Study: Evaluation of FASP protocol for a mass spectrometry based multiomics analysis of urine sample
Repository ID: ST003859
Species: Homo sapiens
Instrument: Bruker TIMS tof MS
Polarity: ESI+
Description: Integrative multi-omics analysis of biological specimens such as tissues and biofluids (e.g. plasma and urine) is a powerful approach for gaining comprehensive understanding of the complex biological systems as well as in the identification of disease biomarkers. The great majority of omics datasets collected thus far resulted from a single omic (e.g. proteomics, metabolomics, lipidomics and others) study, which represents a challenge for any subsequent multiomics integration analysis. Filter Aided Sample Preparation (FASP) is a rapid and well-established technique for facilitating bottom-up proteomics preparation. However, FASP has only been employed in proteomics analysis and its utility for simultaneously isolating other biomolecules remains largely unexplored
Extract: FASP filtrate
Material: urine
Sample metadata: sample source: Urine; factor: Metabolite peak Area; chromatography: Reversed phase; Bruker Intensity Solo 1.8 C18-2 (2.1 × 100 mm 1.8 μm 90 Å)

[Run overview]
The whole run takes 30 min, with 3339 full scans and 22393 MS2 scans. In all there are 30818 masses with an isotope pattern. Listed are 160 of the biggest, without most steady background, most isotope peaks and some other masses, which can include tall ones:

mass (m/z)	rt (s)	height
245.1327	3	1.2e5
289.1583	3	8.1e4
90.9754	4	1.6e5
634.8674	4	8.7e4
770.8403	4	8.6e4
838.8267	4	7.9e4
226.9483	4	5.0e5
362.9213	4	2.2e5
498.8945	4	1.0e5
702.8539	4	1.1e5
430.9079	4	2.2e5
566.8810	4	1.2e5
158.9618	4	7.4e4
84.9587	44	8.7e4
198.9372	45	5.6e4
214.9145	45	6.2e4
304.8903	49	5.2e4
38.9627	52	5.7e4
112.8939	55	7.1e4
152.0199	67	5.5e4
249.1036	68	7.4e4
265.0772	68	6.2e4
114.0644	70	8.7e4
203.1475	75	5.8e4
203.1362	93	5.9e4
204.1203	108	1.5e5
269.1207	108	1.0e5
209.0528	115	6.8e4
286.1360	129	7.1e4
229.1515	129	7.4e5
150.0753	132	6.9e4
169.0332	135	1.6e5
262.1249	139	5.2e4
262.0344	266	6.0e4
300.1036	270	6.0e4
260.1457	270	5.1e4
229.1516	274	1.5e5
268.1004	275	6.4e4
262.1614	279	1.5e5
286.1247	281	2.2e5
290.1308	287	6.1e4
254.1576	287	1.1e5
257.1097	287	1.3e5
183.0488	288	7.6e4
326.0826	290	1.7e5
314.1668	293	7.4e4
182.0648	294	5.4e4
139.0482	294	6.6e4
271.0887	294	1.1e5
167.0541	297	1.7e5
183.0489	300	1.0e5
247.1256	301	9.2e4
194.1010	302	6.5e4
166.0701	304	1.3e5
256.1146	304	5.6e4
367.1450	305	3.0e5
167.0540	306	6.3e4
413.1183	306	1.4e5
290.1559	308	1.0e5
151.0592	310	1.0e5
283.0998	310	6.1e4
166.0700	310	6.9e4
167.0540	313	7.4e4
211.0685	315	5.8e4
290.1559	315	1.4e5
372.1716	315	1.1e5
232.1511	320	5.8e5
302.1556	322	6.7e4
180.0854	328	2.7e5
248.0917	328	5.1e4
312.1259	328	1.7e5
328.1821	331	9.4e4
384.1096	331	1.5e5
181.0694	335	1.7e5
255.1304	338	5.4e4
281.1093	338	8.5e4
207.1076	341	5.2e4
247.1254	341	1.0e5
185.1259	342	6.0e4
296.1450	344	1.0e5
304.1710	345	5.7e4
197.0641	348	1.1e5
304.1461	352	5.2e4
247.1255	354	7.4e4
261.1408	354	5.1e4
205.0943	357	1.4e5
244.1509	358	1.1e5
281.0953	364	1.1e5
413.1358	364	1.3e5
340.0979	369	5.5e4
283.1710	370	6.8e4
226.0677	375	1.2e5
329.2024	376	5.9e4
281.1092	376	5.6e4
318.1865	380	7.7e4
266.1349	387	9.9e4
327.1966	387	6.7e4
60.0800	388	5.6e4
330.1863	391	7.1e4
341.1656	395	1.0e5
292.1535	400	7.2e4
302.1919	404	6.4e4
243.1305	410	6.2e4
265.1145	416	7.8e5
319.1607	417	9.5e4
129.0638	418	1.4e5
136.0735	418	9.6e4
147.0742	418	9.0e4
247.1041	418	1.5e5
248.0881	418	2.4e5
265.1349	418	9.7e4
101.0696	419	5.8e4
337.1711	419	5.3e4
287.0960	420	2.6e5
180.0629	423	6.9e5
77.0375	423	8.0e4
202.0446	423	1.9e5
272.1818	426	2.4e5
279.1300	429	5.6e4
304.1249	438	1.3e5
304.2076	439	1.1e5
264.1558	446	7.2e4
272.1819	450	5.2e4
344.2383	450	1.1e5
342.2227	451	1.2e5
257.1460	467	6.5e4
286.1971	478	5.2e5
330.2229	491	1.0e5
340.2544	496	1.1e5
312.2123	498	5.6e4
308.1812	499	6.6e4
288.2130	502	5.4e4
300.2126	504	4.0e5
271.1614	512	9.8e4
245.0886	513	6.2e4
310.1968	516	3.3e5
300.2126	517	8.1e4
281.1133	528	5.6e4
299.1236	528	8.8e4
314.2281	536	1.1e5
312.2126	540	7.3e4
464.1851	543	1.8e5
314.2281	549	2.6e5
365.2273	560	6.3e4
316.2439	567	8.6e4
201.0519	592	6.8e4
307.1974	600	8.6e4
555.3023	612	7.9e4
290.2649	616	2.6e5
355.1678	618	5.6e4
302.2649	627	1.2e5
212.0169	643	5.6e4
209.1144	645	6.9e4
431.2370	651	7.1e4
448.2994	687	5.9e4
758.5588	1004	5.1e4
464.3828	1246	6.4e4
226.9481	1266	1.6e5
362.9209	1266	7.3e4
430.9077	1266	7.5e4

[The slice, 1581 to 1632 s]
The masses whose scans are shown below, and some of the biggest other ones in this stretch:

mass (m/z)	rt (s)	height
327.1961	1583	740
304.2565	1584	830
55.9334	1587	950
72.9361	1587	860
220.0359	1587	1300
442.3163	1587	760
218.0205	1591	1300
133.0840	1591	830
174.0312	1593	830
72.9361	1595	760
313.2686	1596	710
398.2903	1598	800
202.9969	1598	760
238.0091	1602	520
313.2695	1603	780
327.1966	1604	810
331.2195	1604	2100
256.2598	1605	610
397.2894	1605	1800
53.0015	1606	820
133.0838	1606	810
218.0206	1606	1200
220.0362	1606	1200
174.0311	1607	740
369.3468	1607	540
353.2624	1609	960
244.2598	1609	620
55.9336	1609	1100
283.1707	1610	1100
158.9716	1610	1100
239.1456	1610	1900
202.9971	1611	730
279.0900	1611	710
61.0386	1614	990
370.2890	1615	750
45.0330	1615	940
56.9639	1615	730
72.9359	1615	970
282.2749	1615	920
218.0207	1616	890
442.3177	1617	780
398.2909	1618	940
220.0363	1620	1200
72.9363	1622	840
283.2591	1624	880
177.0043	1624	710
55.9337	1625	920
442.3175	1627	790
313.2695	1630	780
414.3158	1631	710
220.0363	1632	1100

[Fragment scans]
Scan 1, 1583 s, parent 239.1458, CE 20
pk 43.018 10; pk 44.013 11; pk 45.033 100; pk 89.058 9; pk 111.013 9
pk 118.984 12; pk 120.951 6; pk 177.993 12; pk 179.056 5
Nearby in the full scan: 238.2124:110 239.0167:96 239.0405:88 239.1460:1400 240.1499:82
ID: C10H23O6+; most likely C10H22O6 as [M+H]+. No structure assigned. This scan alone may not settle the call. Estimated probability 0.90.
Assigned peaks: 43.018 C2H3O+; 45.033 C2H5O+; 89.058 C4H9O2+
Chance of each structure for C10H22O6 [M+H]+: pentaethylene glycol, OCCOCCOCCOCCOCCO (26%); other (74%)

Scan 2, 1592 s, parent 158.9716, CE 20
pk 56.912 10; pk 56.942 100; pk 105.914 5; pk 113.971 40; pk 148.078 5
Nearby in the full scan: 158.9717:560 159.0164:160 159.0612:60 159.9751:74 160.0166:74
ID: Likely inorganic or metal-containing ion. Estimated probability 0.65.

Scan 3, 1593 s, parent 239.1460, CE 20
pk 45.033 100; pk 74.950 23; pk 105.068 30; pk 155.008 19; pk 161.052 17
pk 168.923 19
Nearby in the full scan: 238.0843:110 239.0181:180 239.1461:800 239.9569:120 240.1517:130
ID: C10H23O6+; most likely C10H22O6 as [M+H]+. No structure assigned. This scan alone may not settle the call. Estimated probability 0.92.
Assigned peaks: 45.033 C2H5O+; 105.068 C8H9+
Chance of each structure for C10H22O6 [M+H]+: pentaethylene glycol, OCCOCCOCCOCCOCCO (27%); other (73%)

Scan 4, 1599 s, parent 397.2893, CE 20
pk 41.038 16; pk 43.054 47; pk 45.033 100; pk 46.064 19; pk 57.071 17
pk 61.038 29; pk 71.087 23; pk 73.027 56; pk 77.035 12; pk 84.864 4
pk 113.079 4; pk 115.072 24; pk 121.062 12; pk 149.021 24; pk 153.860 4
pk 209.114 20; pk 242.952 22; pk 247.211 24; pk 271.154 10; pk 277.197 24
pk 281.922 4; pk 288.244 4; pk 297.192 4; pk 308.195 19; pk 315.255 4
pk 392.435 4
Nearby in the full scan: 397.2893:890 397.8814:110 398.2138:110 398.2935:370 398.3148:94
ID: Best ion formula, uncertain: C23H41O5+. This scan alone may not settle the call. Estimated probability 0.70.
Assigned peaks: 41.038 C3H5+; 43.054 C3H7+; 45.033 C2H5O+; 57.071 C4H9+; 73.027 C3H5O2+; 149.021 C8H5O3+; 209.114 C12H17O3+; 271.154 C14H23O5+; 277.197 C14H29O5+; 315.255 C18H35O4+

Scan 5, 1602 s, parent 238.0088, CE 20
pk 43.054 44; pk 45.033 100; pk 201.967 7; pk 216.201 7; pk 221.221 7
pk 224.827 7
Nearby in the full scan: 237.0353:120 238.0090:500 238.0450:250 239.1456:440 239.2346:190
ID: Best ion formula, uncertain: C9H8N3OS2+.

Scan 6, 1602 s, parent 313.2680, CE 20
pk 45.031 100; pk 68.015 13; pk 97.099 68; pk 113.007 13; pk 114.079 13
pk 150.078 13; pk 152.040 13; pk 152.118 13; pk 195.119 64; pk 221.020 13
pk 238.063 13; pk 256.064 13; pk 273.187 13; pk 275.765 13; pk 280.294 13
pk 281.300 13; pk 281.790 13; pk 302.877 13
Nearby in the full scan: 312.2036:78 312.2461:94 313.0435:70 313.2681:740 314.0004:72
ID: Best ion formula, uncertain: C19H37O3+. This scan alone may not settle the call. Much of the strong signal is not assigned to this ion.

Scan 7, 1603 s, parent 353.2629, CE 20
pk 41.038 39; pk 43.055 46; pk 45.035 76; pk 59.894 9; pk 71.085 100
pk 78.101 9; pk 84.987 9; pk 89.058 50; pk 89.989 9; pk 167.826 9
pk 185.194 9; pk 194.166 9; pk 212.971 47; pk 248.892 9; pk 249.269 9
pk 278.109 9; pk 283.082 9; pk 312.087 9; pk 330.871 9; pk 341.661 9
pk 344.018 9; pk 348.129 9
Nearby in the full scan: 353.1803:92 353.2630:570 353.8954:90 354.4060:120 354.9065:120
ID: Best ion formula, uncertain: C21H37O4+. This ion alone may not settle the call. Estimated probability 0.63.
Assigned peaks: 41.038 C3H5+; 43.055 C3H7+; 45.035 C2H5O+; 71.085 C5H11+

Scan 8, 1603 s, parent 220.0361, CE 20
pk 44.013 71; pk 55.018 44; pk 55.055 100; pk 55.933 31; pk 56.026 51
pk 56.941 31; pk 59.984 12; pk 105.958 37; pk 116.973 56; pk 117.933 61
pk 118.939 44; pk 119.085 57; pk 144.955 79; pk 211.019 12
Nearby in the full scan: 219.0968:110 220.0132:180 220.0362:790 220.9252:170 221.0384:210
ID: Likely inorganic or metal-containing ion. This scan alone may not settle the call. Estimated probability 0.78.

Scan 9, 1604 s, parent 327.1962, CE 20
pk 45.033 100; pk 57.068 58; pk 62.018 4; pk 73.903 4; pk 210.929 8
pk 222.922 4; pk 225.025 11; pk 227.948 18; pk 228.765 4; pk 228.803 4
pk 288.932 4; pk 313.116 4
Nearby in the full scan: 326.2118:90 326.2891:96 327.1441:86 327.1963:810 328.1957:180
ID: Candidate ion formulas, none certain: C18H31O3S+, score 0.29. By mass alone: 57.068 C4H9+, 45.033 C2H5O+.

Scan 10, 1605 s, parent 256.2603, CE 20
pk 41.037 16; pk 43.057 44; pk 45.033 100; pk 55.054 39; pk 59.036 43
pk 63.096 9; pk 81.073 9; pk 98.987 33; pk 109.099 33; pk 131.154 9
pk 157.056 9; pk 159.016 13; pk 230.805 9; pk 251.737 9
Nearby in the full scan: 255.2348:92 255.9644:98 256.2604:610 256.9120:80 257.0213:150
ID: By mass alone: 55.054 C4H7+, 45.033 C2H5O+, 41.037 C3H5+.

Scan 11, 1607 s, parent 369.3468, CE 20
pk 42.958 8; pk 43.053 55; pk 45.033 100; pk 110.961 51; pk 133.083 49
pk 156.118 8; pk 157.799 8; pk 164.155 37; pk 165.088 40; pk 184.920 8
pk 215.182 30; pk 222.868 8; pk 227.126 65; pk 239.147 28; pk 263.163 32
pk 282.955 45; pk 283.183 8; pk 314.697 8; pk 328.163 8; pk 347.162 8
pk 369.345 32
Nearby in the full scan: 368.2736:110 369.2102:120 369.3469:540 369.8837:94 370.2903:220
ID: By mass alone: 45.033 C2H5O+, 43.053 C3H7+.

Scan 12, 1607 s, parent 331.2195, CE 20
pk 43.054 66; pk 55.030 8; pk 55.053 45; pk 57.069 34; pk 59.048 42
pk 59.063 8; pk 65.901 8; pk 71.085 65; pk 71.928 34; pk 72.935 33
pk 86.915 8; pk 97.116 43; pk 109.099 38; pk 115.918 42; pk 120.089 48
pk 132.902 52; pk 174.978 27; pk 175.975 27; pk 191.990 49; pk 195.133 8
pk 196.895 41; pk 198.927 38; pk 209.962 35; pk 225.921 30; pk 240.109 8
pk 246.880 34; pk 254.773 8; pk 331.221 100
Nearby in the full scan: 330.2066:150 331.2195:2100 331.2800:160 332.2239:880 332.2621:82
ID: By mass alone: 71.085 C5H11+, 59.048 C3H7O+, 57.069 C4H9+, 55.053 C4H7+, 55.030 C2H3N2+, 43.054 C3H7+.

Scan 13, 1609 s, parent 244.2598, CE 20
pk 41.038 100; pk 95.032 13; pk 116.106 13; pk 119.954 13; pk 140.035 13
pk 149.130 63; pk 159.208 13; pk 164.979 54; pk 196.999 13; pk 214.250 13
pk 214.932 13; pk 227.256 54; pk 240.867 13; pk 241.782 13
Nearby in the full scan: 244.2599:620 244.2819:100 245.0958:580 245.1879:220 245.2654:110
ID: Mass differences fit CH2O to 214.250. By mass alone: 41.038 C3H5+.

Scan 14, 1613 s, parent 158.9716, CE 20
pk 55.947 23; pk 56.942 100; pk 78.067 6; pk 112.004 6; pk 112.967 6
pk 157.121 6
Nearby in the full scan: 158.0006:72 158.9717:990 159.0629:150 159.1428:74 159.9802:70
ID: Likely inorganic or metal-containing ion. Estimated probability 0.65.

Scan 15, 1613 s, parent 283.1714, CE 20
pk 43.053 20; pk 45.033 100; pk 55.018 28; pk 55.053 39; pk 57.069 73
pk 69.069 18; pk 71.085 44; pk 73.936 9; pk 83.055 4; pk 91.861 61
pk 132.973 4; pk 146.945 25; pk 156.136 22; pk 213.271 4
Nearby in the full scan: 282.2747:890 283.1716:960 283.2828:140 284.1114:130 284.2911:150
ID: C12H27O7+; most likely C12H26O7 as [M+H]+. No structure assigned. This scan alone may not settle the call. Estimated probability 0.79.
Assigned peaks: 43.053 C3H7+; 45.033 C2H5O+; 55.018 C3H3O+; 55.053 C4H7+; 57.069 C4H9+; 69.069 C5H9+; 71.085 C5H11+
Chance of each structure for C12H26O7 [M+H]+: Hexaethylene glycol, OCCOCCOCCOCCOCCOCCO (18%); OCCOCC(CCO)(COCCO)COCCO (8%); other (74%)

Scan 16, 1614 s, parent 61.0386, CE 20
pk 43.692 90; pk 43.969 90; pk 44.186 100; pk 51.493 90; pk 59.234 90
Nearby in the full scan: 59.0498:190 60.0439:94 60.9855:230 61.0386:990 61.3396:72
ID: Composition CH5N2O+; not identified further. This scan alone may not settle the call. Much of the strong signal is not assigned to this ion.

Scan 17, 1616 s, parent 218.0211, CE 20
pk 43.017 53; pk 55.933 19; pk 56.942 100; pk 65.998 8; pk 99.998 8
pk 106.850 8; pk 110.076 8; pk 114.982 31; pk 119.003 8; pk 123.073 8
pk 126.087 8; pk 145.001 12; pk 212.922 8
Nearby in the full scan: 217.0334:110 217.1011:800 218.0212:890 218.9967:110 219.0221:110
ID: Likely inorganic or metal-containing ion. This scan alone may not settle the call. Estimated probability 0.78.

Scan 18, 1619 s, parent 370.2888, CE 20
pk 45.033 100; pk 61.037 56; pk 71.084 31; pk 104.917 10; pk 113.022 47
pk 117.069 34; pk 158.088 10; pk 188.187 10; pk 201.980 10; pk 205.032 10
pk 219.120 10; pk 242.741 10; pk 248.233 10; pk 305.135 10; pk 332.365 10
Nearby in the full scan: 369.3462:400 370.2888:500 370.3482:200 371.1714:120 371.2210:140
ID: Best ion formula, uncertain: C21H40NO4+. This scan alone may not settle the call. Estimated probability 0.73. The spectrum may be mixed.
Assigned peaks: 45.033 C2H5O+; 71.084 C5H11+; 113.022 C5H5O3+; 117.069 C9H9+

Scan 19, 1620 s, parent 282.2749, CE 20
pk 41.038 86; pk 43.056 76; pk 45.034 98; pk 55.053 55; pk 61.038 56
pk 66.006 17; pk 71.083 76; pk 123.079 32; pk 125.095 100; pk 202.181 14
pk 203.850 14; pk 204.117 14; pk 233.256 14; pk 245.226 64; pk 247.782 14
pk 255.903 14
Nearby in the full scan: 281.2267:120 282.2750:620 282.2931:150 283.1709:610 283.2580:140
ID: Composition C18H36NO+; not identified further. This scan alone may not settle the call. Estimated probability 0.91.
Assigned peaks: 41.038 C3H5+; 43.056 C3H7+; 45.034 C2H5O+; 55.053 C4H7+; 71.083 C5H11+; 123.079 C8H11O+; 125.095 C8H13O+

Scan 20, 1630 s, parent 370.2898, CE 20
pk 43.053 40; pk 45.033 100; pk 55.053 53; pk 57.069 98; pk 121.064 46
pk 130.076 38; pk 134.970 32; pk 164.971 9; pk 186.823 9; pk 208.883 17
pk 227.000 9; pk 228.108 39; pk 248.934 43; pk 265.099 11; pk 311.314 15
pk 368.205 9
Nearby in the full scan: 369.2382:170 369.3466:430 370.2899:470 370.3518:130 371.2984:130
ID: Candidate ion formulas, none certain: C21H40NO4+, score 0.23. By mass alone: 57.069 C4H9+, 55.053 C4H7+, 45.033 C2H5O+, 43.053 C3H7+.

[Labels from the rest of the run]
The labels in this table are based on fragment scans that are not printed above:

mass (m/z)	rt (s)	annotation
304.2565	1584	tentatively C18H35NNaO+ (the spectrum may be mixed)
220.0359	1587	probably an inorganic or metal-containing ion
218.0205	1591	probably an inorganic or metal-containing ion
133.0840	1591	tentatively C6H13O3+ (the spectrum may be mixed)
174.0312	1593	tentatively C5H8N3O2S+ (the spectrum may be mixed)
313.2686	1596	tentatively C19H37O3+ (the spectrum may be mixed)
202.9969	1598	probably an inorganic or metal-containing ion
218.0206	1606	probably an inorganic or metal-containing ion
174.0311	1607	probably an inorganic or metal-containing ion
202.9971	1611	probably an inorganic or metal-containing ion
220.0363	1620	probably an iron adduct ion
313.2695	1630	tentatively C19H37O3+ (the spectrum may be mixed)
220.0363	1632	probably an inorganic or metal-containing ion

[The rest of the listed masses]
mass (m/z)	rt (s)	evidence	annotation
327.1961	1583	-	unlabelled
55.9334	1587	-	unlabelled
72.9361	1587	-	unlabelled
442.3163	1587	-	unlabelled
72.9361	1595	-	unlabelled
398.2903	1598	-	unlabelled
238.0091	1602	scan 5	tentatively C9H8N3OS2+
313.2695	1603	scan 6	tentatively C19H37O3+ (the spectrum may be mixed)
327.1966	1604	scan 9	unlabelled
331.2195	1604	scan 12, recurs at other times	unlabelled (perhaps background, or a peak's tail)
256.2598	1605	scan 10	unlabelled
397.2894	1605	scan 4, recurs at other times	tentatively C23H41O5+ (perhaps background, or a peak's tail)
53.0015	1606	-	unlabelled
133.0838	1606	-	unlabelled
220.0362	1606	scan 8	probably an inorganic or metal-containing ion
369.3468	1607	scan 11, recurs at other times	unlabelled (perhaps background, or a peak's tail)
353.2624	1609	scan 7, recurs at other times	tentatively C21H37O4+ (perhaps background, or a peak's tail)
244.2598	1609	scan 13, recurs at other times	unlabelled (perhaps background, or a peak's tail)
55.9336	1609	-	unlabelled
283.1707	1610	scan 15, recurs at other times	probably C12H26O7 [M+H]+ (perhaps background, or a peak's tail)
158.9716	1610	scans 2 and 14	probably an inorganic or metal-containing ion
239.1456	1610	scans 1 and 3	probably C10H22O6 [M+H]+
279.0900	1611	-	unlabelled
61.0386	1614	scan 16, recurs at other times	probably CH5N2O+ (the spectrum may be mixed) (perhaps background, or a peak's tail)
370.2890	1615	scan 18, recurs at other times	tentatively C21H40NO4+ (the spectrum may be mixed) (perhaps background, or a peak's tail)
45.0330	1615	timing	probably an in-source fragment of the molecule that gives 239.1456 (C10H22O6)
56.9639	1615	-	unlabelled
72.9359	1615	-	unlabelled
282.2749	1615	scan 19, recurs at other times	probably C18H36NO+ (perhaps background, or a peak's tail)
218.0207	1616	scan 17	probably an inorganic or metal-containing ion
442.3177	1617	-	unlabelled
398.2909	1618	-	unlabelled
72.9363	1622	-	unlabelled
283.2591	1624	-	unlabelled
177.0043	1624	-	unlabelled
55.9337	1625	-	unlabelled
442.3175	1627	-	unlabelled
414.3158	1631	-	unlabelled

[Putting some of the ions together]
- At 1610 s, 2 masses probably come from one molecule, C10H22O6: 239.1456 [M+H]+ and 45.0330 fragment.